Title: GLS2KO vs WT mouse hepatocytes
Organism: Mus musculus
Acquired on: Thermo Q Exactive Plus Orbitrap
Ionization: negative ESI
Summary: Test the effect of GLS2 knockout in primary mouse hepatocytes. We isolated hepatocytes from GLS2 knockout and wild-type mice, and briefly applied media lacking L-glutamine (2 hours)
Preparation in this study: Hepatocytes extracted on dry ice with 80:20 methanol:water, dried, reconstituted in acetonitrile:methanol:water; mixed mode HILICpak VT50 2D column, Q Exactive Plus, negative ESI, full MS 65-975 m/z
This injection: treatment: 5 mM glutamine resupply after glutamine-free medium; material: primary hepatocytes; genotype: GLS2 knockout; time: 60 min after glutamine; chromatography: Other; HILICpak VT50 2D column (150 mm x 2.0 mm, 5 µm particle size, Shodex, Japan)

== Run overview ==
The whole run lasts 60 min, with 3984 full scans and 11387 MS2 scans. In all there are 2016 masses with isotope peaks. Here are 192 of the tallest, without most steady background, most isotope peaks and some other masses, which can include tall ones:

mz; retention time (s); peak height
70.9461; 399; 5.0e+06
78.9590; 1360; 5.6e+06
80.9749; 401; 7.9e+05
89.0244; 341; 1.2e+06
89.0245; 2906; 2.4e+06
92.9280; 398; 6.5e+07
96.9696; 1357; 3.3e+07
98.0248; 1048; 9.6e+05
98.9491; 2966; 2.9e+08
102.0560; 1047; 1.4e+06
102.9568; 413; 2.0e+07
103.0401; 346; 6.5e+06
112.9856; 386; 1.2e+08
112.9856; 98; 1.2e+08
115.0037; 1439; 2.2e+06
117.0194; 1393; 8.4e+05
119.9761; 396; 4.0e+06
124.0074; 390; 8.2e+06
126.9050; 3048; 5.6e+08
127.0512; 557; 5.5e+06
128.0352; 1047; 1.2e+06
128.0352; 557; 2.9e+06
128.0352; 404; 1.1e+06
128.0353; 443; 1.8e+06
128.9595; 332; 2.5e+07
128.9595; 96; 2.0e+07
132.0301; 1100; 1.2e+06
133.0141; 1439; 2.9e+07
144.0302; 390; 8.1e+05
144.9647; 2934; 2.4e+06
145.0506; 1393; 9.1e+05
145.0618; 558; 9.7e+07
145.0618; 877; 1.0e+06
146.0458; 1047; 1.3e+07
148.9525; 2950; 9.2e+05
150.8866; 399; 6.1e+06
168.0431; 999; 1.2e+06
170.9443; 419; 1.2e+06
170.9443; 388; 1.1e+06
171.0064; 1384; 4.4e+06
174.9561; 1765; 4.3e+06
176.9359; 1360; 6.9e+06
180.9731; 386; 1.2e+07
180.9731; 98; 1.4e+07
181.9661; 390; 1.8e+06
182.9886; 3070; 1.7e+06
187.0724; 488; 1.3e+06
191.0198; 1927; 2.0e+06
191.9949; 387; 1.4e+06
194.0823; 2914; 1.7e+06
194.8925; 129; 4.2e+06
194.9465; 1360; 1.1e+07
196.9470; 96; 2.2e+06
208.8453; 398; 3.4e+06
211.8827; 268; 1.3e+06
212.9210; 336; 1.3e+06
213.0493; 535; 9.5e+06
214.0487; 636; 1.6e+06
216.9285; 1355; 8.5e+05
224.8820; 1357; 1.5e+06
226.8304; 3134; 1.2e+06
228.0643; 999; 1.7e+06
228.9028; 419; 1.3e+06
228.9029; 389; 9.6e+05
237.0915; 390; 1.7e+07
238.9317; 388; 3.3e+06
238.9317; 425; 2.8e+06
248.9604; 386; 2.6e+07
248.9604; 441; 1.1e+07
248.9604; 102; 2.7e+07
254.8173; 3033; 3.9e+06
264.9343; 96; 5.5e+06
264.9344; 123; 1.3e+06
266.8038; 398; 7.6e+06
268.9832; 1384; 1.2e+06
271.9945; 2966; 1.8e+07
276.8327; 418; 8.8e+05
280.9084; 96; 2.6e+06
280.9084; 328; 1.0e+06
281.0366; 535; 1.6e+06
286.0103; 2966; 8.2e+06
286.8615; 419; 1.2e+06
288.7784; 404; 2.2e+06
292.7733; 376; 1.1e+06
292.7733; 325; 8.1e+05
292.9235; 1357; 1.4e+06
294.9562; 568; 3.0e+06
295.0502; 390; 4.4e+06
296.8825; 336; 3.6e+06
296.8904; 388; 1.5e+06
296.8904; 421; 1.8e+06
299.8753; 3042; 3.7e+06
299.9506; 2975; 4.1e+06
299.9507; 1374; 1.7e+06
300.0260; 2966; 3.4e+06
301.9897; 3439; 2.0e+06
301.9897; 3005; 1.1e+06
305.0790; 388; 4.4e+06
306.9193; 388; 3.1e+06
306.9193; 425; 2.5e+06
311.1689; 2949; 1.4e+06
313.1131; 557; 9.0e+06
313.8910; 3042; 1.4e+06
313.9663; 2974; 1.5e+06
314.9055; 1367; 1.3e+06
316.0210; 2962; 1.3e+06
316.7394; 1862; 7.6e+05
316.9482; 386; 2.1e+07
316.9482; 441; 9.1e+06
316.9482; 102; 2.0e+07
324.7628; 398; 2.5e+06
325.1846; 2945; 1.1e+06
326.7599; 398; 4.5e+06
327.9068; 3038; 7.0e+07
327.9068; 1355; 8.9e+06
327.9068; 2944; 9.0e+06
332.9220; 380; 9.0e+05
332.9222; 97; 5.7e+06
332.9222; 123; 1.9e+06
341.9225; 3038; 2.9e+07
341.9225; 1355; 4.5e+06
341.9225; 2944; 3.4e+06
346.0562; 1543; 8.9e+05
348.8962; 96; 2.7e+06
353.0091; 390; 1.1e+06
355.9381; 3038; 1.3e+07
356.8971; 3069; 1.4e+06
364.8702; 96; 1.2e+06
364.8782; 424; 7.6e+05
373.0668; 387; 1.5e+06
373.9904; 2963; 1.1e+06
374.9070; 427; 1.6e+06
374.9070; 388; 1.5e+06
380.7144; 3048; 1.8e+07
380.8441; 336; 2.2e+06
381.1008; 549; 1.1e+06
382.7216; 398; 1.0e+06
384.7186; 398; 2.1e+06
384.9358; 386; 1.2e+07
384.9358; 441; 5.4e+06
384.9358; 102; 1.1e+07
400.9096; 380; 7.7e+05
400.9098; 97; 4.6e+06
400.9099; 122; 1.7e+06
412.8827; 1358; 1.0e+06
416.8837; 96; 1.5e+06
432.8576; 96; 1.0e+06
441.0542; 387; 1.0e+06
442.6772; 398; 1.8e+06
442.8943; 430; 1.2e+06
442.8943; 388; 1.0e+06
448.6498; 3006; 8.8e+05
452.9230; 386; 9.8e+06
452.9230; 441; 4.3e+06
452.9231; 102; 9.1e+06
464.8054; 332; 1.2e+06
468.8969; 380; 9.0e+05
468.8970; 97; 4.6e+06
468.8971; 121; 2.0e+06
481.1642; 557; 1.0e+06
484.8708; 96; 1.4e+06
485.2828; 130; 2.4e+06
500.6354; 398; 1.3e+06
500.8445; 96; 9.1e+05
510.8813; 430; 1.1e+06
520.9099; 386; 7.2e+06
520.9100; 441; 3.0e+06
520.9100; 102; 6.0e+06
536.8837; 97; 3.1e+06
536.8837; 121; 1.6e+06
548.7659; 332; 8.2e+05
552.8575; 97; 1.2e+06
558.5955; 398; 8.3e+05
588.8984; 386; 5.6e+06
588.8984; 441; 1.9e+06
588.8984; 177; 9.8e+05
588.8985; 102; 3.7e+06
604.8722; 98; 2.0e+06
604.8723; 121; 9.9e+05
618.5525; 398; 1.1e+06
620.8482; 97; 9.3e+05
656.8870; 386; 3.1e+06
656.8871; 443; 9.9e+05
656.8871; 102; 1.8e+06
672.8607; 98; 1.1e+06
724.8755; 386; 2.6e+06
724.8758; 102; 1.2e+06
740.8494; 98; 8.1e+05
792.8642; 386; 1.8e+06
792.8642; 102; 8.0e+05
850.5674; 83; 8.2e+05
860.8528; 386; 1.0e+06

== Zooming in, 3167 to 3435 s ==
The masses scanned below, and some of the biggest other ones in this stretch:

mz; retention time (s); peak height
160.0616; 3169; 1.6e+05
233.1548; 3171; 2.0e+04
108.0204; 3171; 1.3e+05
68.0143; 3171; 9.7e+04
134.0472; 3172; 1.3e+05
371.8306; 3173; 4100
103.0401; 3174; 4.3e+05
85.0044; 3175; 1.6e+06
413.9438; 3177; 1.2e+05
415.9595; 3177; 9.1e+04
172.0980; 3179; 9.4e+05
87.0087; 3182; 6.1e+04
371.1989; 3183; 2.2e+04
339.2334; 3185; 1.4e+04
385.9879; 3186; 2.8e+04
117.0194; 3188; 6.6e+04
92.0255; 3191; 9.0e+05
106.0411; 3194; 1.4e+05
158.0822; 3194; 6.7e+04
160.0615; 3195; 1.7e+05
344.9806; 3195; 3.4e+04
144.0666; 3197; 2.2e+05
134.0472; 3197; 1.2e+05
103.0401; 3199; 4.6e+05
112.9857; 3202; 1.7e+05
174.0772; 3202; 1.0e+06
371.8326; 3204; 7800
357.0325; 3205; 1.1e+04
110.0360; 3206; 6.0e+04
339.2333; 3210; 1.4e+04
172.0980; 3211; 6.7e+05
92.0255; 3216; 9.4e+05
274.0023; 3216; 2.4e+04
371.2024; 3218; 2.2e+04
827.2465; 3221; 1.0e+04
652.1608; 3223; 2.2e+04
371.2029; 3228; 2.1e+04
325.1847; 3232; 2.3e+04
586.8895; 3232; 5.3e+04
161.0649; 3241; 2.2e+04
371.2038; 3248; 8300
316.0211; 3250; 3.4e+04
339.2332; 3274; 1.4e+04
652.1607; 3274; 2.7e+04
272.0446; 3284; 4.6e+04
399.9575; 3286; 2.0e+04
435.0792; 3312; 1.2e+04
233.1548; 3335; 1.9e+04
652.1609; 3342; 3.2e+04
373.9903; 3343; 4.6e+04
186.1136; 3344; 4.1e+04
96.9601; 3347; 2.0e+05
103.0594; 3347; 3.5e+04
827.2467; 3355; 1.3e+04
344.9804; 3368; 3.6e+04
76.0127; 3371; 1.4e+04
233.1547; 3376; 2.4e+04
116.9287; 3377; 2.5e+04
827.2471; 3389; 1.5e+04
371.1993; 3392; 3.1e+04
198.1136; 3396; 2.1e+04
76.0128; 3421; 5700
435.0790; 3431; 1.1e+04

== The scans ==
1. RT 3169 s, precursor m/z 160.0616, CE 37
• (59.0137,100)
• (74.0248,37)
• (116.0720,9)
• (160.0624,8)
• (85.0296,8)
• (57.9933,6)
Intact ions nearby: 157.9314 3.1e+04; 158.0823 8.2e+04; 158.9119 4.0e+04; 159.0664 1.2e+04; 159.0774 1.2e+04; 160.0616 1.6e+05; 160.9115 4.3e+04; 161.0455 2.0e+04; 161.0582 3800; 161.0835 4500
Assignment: Ion formula C6H10NO4-; adduct and structure open. (p = 1.00).
Peaks:
- 160.0624 = C6H10NO4- precursor
- 116.0720 = C5H10NO2- loss of CO2
- 85.0296 = C4H5O2- loss of C2H5NO2
- 74.0248 = C2H4NO2- loss of C4H6O2
- 59.0137 = C2H3O2- loss of C4H7NO2
- 57.9933 = CNO2- loss of C5H10O2

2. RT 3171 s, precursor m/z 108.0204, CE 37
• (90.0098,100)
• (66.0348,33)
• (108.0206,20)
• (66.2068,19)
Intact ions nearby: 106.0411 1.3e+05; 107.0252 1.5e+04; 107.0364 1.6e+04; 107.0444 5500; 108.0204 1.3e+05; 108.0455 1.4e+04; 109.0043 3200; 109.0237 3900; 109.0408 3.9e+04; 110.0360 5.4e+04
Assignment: C4H2N3O-; most likely C4H3N3O as [M-H]-. No structure assigned. (p = 0.98).
Ranked candidates for C4H3N3O [M-H]-:
- 2-[amino(hydroxy)methylidene]propanedinitrile, N#CC(C#N)=C(N)O, p=0.20
- N#CCC(C#N)=NO (in silico), p=0.11
- 2-[(hydroxyamino)methylidene]propanedinitrile, N#CC(C#N)=CNO, p=0.07
- none of these, p=0.62
Peaks:
- 108.0206 = C4H2N3O- precursor
- 90.0098 = C4N3- loss of H2O

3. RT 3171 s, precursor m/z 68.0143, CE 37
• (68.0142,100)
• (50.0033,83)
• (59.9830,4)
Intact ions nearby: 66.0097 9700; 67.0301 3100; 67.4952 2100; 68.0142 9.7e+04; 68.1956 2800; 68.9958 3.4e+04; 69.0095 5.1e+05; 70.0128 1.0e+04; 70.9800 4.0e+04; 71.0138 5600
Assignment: C3H2NO-; most likely C3H3NO as [M-H]-. No structure assigned. (p = 0.91).
Peaks:
- 68.0142 = C3H2NO- precursor
- 50.0033 = C3N- loss of H2O

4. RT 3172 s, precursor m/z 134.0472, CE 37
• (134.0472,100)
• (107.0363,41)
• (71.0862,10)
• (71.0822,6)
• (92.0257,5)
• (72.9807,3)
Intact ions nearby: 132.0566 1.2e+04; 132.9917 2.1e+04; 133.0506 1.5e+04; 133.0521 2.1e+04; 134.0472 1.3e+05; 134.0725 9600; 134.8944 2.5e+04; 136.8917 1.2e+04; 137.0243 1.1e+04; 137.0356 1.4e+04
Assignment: Ion formula C5H4N5-; adduct and structure open. (p = 1.00).
Peaks:
- 134.0472 = C5H4N5- precursor
- 107.0363 = C4H3N4- loss of HCN
- 92.0257 = C4H2N3- loss of CH2N2

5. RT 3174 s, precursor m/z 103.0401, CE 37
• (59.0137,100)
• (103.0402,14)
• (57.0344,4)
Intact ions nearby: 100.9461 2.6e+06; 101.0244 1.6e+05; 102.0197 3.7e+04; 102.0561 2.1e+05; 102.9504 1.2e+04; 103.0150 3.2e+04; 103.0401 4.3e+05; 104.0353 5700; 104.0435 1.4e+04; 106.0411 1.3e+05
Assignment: Ion formula C4H7O3-; adduct and structure open. (p = 1.00).
Peaks:
- 103.0402 = C4H7O3- precursor
- 59.0137 = C2H3O2- loss of C2H4O

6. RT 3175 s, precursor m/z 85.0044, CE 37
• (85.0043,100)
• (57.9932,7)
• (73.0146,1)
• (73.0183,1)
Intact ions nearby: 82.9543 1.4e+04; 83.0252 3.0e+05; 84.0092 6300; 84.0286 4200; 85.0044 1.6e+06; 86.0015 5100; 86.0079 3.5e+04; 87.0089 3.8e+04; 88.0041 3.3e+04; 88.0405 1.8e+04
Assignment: C2HN2O2-; most likely C2H2N2O2 as [M-H]-. No structure assigned. (p = 0.99).
Ranked candidates for C2H2N2O2 [M-H]-:
- 1-cyano-N-hydroxyformamide, N#CC(=O)NO, p=0.13
- 1,2,4-oxadiazol-3-one, O=c1nco[nH]1, p=0.11
- 1,2,5-oxadiazol-3-one, Oc1cnon1 (in silico), p=0.05
- none of these, p=0.71
Peaks:
- 85.0043 = C2HN2O2- precursor
- 57.9932 = CNO2- loss of HCN

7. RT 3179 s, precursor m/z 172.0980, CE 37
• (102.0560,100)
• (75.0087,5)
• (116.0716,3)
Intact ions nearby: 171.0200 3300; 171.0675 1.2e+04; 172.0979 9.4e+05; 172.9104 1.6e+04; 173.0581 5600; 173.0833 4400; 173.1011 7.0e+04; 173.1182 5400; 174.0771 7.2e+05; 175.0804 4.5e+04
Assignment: C8H14NO3-; most likely C8H15NO3 as [M-H]-. No structure assigned. (p = 0.98). Class: Carboxylic acids and derivatives.
Peaks:
- 102.0560 = C4H8NO2- loss of C4H6O
- 75.0087 = C2H3O3- loss of C6H11N

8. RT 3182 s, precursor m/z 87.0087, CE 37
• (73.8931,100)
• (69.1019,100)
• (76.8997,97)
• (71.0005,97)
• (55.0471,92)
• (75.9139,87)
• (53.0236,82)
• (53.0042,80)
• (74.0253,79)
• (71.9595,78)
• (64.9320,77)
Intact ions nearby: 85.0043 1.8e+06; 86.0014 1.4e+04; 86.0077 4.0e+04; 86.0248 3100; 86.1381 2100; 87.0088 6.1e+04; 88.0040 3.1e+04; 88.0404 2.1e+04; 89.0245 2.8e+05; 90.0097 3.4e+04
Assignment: Tentative composition C3H3O3-. Much of the strong signal is not assigned to this ion.

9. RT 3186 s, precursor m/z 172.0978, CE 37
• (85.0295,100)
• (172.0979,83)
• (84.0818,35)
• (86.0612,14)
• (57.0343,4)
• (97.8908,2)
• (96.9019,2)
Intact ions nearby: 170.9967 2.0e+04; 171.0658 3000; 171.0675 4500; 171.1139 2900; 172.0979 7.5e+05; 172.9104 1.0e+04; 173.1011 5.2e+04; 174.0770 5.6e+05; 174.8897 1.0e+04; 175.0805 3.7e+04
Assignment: C8H14NO3-; most likely C8H15NO3 as [M-H]-. No structure assigned. (p = 0.99).
Ranked candidates for C8H15NO3 [M-H]-:
- CC(C)(C(=O)O)N1CCOCC1, p=0.33
- none of these, p=0.67
Peaks:
- 172.0979 = C8H14NO3- precursor
- 86.0612 = C4H8NO- loss of C4H6O2
- 85.0295 = C4H5O2- loss of C4H9NO
- 84.0818 = C5H10N- loss of C3H4O3
- 57.0343 = C3H5O- loss of C5H9NO2

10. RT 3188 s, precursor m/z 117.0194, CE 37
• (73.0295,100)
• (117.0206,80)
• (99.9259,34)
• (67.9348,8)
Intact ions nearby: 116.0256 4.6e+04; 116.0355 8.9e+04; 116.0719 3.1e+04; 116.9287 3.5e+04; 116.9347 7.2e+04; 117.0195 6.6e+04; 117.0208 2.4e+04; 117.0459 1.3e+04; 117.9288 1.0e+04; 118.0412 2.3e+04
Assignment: Ion formula C4H5O4-; adduct and structure open. (p = 1.00).
Peaks:
- 117.0206 = C4H5O4- precursor
- 73.0295 = C3H5O2- loss of CO2

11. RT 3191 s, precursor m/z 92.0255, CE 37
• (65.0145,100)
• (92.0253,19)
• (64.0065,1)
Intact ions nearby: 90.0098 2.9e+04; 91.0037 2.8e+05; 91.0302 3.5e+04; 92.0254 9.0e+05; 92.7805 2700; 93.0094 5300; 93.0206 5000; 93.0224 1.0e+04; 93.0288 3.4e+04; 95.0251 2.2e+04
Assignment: C4H2N3-; most likely C4H3N3 as [M-H]-. No structure assigned. (p = 0.99). Class: Organonitrogen compounds.
Ranked candidates for C4H3N3 [M-H]-:
- 2-(aminomethylidene)propanedinitrile, N#CC(C#N)=CN, p=0.47
- 2-aminobut-2-enedinitrile, N#CC=C(N)C#N, p=0.05
- 1H-pyrazole-4-carbonitrile, N#Cc1cn[nH]c1, p=0.04
- none of these, p=0.44
Peaks:
- 92.0253 = C4H2N3- precursor
- 65.0145 = C3HN2- loss of HCN

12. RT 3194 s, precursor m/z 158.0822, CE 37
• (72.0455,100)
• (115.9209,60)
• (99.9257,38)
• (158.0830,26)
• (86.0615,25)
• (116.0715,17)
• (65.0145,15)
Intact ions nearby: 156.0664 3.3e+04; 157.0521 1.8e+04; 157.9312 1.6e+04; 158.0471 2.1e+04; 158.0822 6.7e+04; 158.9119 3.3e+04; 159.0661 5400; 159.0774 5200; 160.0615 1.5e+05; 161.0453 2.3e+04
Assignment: C7H12NO3-; most likely C7H13NO3 as [M-H]-. No structure assigned. (p = 0.93).
Peaks:
- 158.0830 = C7H12NO3- precursor
- 116.0715 = C5H10NO2- loss of C2H2O
- 86.0615 = C4H8NO- loss of C3H4O2
- 72.0455 = C3H6NO- loss of C4H6O2

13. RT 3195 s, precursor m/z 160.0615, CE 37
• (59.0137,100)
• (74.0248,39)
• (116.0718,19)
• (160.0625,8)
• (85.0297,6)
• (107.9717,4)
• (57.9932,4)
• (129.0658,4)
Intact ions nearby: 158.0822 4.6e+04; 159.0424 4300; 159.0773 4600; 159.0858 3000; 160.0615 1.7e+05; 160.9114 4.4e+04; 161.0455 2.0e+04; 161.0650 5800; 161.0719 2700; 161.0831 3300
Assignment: Ion formula C6H10NO4-; adduct and structure open. (p = 1.00).
Peaks:
- 160.0625 = C6H10NO4- precursor
- 116.0718 = C5H10NO2- loss of CO2
- 85.0297 = C4H5O2- loss of C2H5NO2
- 74.0248 = C2H4NO2- loss of C4H6O2
- 59.0137 = C2H3O2- loss of C4H7NO2

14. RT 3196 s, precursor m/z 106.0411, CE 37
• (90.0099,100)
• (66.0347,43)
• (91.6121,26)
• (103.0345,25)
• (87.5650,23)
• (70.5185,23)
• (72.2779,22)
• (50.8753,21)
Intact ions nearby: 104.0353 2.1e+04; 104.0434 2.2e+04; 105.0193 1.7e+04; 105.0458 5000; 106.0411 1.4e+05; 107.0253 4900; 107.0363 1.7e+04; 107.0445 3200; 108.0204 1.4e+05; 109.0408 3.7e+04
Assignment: Ion formula C5H4N3-; adduct and structure open. May be an in-source fragment. (p = 0.98).
Peaks:
- 90.0099 = C4N3- loss of CH4
- 66.0347 = C4H4N- loss of CN2

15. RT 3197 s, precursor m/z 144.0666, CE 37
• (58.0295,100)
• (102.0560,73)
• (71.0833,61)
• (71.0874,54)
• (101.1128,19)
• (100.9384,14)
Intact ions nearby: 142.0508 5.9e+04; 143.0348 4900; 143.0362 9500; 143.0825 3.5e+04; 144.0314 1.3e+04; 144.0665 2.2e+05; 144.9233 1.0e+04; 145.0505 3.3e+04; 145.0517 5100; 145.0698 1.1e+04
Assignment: C6H10NO3-; most likely C6H11NO3 as [M-H]-. No structure assigned. (p = 0.99). Class: Carboxylic acids and derivatives.
Ranked candidates for C6H11NO3 [M-H]-:
- 4-acetamidobutanoate, CC(=O)NCCCC(=O)O, p=0.17
- 3-acetamidobutanoic acid, CC(=O)NC(C)CC(=O)O, p=0.11
- 2-acetamidobutanoic acid, CCC(NC(C)=O)C(=O)O, p=0.05
- none of these, p=0.67
Peaks:
- 102.0560 = C4H8NO2- loss of C2H2O
- 58.0295 = C2H4NO- loss of C4H6O2

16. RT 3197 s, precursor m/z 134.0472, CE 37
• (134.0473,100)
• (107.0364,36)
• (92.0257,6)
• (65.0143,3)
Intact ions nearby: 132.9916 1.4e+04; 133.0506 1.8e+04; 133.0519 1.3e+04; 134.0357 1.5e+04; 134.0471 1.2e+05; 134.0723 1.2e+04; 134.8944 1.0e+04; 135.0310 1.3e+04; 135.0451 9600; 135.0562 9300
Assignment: Ion formula C5H4N5-; adduct and structure open. (p = 1.00).
Peaks:
- 134.0473 = C5H4N5- precursor
- 107.0364 = C4H3N4- loss of HCN
- 92.0257 = C4H2N3- loss of CH2N2
- 65.0143 = C3HN2- loss of C2H3N3

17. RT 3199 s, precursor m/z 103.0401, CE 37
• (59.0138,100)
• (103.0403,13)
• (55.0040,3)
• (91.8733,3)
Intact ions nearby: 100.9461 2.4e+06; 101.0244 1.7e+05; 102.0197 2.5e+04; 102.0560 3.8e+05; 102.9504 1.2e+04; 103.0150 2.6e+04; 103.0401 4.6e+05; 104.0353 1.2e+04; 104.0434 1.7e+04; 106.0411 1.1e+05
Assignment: Ion formula C4H7O3-; adduct and structure open. (p = 1.00).
Peaks:
- 103.0403 = C4H7O3- precursor
- 59.0138 = C2H3O2- loss of C2H4O

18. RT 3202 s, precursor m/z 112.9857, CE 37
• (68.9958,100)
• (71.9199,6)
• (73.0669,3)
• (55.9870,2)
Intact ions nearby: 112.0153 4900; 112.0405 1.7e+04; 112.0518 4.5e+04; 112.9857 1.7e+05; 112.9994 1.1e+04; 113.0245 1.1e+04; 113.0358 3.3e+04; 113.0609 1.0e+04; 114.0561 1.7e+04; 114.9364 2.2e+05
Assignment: Ion formula C2F3O2-; adduct and structure open. May be an in-source fragment. (p = 0.98).
Peaks:
- 68.9958 = CF3- loss of CO2

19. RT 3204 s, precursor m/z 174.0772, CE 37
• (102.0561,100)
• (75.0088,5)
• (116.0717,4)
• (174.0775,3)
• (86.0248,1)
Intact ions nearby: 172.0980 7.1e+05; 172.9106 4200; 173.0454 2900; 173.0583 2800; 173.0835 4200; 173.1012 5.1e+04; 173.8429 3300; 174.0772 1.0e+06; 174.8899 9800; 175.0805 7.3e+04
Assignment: C7H12NO4-; most likely C7H13NO4 as [M-H]-. No structure assigned. (p = 0.98).
Peaks:
- 174.0775 = C7H12NO4- precursor
- 102.0561 = C4H8NO2- loss of C3H4O2
- 75.0088 = C2H3O3- loss of C5H9NO

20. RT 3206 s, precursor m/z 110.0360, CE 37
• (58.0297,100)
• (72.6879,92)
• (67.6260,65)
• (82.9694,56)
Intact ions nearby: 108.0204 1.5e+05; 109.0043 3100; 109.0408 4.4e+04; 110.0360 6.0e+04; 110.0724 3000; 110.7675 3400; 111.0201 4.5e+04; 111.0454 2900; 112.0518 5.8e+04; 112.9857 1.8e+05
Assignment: Tentative composition C4H4N3O-. Another ion of the same compound would help confirm this. Much of the strong signal is not assigned to this ion.

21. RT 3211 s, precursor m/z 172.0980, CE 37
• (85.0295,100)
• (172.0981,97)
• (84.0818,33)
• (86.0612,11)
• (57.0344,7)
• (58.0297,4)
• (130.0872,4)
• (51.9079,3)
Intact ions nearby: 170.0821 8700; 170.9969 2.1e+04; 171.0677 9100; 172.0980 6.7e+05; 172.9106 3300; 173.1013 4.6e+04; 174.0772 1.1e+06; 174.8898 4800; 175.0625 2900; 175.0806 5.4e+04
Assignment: C8H14NO3-; most likely C8H15NO3 as [M-H]-. No structure assigned. (p = 0.99).
Ranked candidates for C8H15NO3 [M-H]-:
- CC(C)(C(=O)O)N1CCOCC1, p=0.33
- none of these, p=0.67
Peaks:
- 172.0981 = C8H14NO3- precursor
- 86.0612 = C4H8NO- loss of C4H6O2
- 85.0295 = C4H5O2- loss of C4H9NO
- 84.0818 = C5H10N- loss of C3H4O3
- 57.0344 = C3H5O- loss of C5H9NO2

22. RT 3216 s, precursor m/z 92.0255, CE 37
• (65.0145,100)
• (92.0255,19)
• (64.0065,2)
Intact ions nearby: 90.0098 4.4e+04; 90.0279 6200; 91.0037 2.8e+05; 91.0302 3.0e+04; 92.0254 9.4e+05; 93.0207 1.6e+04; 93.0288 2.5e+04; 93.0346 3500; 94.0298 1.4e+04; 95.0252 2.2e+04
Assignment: C4H2N3-; most likely C4H3N3 as [M-H]-. No structure assigned. (p = 0.99). Class: Organonitrogen compounds.
Ranked candidates for C4H3N3 [M-H]-:
- 2-(aminomethylidene)propanedinitrile, N#CC(C#N)=CN, p=0.47
- 2-aminobut-2-enedinitrile, N#CC=C(N)C#N, p=0.05
- 1H-pyrazole-4-carbonitrile, N#Cc1cn[nH]c1, p=0.04
- none of these, p=0.44
Peaks:
- 92.0255 = C4H2N3- precursor
- 65.0145 = C3HN2- loss of HCN

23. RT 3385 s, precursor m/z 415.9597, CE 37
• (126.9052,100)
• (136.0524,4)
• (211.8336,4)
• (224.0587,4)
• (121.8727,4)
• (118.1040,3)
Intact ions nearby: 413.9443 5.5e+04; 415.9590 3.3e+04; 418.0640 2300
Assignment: Reads as inorganic or metal-containing ion. (p = 0.65)

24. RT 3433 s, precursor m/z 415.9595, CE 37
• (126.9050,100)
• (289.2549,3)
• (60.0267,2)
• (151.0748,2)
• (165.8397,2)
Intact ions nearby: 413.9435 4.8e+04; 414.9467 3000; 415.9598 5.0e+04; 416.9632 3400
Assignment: Reads as inorganic or metal-containing ion. (p = 0.65)

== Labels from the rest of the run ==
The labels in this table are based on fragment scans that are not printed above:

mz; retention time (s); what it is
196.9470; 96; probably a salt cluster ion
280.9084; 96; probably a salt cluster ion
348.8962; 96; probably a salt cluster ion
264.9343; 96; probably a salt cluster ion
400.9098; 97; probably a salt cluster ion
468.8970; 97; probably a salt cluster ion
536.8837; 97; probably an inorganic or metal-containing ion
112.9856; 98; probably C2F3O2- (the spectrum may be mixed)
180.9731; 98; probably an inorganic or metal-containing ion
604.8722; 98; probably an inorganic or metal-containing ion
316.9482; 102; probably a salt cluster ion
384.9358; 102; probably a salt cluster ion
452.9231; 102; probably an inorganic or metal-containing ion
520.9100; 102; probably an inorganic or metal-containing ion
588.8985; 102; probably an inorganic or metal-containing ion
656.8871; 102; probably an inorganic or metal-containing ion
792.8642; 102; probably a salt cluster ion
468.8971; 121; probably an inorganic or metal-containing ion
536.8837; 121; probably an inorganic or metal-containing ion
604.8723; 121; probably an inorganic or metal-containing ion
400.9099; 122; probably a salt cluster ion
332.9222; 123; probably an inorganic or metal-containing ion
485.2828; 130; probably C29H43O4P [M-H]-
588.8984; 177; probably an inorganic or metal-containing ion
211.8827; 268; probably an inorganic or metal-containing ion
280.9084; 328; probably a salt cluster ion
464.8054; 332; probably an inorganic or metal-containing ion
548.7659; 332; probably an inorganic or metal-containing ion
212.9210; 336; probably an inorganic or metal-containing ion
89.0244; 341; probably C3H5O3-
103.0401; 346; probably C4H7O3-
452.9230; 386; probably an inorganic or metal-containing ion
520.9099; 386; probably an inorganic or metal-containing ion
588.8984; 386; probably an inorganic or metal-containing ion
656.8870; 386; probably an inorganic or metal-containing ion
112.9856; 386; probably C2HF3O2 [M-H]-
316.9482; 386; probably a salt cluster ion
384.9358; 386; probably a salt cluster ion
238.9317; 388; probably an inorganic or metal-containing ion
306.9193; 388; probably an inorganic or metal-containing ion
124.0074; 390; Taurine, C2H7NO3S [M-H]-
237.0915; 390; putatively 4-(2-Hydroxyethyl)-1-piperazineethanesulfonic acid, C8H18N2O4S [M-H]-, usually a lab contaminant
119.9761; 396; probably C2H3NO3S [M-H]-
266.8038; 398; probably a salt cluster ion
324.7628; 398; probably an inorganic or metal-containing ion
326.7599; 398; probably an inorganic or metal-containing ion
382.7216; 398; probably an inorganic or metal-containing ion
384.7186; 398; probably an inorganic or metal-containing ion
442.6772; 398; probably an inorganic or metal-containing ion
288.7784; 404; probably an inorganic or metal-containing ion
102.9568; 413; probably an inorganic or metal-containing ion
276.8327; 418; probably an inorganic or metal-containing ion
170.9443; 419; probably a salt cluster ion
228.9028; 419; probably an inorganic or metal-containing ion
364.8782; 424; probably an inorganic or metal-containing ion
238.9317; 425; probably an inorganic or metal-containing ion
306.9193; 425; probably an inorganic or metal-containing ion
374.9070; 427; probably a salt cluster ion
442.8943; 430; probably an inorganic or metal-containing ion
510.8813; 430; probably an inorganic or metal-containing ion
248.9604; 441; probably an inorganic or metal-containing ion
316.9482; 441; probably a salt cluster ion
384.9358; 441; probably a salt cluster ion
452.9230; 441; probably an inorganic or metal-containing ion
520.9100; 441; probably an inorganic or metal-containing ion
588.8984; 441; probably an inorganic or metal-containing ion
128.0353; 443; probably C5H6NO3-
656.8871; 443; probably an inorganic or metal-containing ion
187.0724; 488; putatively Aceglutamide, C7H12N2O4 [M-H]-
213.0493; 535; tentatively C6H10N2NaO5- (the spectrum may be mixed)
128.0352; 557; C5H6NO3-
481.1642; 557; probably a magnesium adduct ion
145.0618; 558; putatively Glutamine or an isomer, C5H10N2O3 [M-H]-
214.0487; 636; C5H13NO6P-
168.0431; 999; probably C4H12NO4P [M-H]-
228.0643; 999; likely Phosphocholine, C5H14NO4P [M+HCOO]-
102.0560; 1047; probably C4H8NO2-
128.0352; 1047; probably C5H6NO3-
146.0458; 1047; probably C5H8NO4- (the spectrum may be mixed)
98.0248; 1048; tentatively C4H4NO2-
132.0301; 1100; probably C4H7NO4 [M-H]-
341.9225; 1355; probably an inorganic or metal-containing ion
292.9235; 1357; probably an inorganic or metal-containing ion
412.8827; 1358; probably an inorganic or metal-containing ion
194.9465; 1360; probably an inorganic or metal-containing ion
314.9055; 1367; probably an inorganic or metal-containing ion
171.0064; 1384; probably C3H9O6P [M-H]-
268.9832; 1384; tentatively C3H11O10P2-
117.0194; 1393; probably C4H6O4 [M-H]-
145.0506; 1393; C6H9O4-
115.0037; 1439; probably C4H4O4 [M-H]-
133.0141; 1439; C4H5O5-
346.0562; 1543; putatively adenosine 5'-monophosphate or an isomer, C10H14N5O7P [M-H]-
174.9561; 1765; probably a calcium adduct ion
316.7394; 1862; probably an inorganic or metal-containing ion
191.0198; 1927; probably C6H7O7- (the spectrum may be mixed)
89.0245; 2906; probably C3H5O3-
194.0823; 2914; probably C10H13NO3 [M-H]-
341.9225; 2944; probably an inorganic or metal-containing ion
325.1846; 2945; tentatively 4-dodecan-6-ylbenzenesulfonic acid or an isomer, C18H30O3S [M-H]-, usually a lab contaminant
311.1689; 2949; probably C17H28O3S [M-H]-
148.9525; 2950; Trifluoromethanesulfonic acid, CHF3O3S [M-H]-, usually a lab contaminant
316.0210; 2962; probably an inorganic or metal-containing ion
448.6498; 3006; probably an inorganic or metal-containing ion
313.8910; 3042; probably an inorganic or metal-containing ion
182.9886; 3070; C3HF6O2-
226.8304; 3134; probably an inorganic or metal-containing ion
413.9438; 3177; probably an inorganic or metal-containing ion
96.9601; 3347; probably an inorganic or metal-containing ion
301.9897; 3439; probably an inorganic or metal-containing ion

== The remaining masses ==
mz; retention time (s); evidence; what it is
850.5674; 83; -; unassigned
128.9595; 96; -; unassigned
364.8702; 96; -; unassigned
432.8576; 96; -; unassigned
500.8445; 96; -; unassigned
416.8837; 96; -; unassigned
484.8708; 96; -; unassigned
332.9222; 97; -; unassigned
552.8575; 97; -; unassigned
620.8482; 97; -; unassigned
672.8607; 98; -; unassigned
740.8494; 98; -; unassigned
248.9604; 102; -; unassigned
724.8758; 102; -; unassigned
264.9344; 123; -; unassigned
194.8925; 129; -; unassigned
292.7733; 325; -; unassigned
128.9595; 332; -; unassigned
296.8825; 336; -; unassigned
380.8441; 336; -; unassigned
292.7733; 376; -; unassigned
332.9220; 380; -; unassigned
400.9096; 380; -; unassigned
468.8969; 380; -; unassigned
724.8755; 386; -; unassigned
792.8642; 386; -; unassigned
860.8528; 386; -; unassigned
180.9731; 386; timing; probably [M-H+HCOONa]- of the molecule that gives 112.9856 (C2HF3O2)
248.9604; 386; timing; probably [2M+Na-2H]- of the molecule that gives 112.9856 (C2HF3O2)
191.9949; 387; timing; probably [M-H+HCOONa]- of the molecule that gives 124.0074 (Taurine)
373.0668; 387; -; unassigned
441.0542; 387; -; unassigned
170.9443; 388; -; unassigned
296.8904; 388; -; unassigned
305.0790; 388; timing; probably [M-H+HCOONa]- of the molecule that gives 237.0915 (C8H18N2O4S), usually a lab contaminant
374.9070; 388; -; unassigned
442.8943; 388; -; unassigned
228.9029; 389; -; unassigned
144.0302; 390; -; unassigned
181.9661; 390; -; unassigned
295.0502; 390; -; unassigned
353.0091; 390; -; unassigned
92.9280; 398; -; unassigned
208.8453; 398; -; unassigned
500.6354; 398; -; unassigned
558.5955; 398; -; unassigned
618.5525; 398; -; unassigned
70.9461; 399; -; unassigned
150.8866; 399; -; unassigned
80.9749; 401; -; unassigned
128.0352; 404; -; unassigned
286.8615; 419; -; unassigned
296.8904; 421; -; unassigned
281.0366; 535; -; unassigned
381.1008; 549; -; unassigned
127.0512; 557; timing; probably [M-H-H2O]- of the molecule that gives 145.0618 (putatively Glutamine or an isomer)
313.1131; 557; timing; probably [2M+Na-2H]- of the molecule that gives 145.0618 (putatively Glutamine or an isomer)
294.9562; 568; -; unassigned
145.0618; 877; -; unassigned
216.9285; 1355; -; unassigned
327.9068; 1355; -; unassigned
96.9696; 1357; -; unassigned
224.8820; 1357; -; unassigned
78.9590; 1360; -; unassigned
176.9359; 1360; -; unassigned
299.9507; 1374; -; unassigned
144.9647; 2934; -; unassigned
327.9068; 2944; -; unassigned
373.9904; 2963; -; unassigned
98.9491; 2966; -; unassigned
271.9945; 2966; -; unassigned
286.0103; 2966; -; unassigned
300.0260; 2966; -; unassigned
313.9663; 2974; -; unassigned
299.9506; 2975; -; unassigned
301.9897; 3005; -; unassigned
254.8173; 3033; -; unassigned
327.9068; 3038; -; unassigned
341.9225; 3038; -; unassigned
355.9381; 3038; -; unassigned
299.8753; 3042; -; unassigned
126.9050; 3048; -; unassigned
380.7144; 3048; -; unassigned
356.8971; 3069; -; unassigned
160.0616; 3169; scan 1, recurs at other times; C6H10NO4- (perhaps background, or a peak's tail)
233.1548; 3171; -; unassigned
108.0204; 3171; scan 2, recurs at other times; probably C4H3N3O [M-H]- (perhaps background, or a peak's tail)
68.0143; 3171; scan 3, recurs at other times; probably C3H3NO [M-H]- (perhaps background, or a peak's tail)
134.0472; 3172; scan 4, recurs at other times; C5H4N5- (perhaps background, or a peak's tail)
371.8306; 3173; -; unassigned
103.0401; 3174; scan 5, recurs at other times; C4H7O3- (perhaps background, or a peak's tail)
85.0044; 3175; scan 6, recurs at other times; probably C2H2N2O2 [M-H]- (perhaps background, or a peak's tail)
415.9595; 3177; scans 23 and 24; probably an inorganic or metal-containing ion
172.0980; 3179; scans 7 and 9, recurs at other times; probably C8H15NO3 [M-H]- (perhaps background, or a peak's tail)
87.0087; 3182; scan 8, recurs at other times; tentatively C3H3O3- (the spectrum may be mixed) (perhaps background, or a peak's tail)
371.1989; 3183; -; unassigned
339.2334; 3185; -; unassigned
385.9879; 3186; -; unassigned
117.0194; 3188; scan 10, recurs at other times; C4H5O4- (perhaps background, or a peak's tail)
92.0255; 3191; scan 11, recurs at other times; probably C4H3N3 [M-H]- (perhaps background, or a peak's tail)
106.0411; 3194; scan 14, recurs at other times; C5H4N3- (perhaps background, or a peak's tail)
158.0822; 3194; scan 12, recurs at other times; probably C7H13NO3 [M-H]- (perhaps background, or a peak's tail)
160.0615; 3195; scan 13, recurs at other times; C6H10NO4- (perhaps background, or a peak's tail)
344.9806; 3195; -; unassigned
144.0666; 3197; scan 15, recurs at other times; probably C6H11NO3 [M-H]- (perhaps background, or a peak's tail)
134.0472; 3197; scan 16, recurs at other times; C5H4N5- (perhaps background, or a peak's tail)
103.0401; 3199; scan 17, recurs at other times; C4H7O3- (perhaps background, or a peak's tail)
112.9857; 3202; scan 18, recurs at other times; C2F3O2- (perhaps background, or a peak's tail)
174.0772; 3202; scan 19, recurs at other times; probably C7H13NO4 [M-H]- (perhaps background, or a peak's tail)
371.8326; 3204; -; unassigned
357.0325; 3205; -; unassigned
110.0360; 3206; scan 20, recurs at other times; tentatively C4H4N3O- (the spectrum may be mixed) (perhaps background, or a peak's tail)
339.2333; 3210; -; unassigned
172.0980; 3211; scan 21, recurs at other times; probably C8H15NO3 [M-H]- (perhaps background, or a peak's tail)
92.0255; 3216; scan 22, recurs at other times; probably C4H3N3 [M-H]- (perhaps background, or a peak's tail)
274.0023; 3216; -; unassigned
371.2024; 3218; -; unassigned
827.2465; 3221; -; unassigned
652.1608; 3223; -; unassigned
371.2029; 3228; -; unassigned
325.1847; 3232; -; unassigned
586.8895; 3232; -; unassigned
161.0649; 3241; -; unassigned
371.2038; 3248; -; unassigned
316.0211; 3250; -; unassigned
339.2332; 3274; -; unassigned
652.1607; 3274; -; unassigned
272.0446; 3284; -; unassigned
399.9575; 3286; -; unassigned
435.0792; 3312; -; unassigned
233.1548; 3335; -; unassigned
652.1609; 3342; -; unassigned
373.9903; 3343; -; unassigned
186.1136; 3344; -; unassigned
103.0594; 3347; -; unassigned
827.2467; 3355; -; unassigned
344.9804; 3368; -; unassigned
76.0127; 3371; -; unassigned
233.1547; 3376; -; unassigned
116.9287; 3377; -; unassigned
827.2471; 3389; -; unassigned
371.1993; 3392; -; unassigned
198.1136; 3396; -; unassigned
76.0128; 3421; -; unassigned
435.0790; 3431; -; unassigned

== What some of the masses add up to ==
- At 386 s, 3 masses probably come from one molecule, C2HF3O2: 112.9856 [M-H]-, 180.9731 [M-H+HCOONa]- and 248.9604 [2M+Na-2H]-.
- At 390 s, 2 masses probably come from one molecule, putatively 4-(2-Hydroxyethyl)-1-piperazineethanesulfonic acid (C8H18N2O4S), usually a lab contaminant: 237.0915 [M-H]- and 305.0790 [M-H+HCOONa]-.
- At 390 s, 2 masses probably come from one molecule, Taurine (C2H7NO3S): 124.0074 [M-H]- and 191.9949 [M-H+HCOONa]-.
- At 558 s, 3 masses probably come from one molecule, putatively Glutamine or an isomer (C5H10N2O3): 145.0618 [M-H]-, 127.0512 [M-H-H2O]- and 313.1131 [2M+Na-2H]-.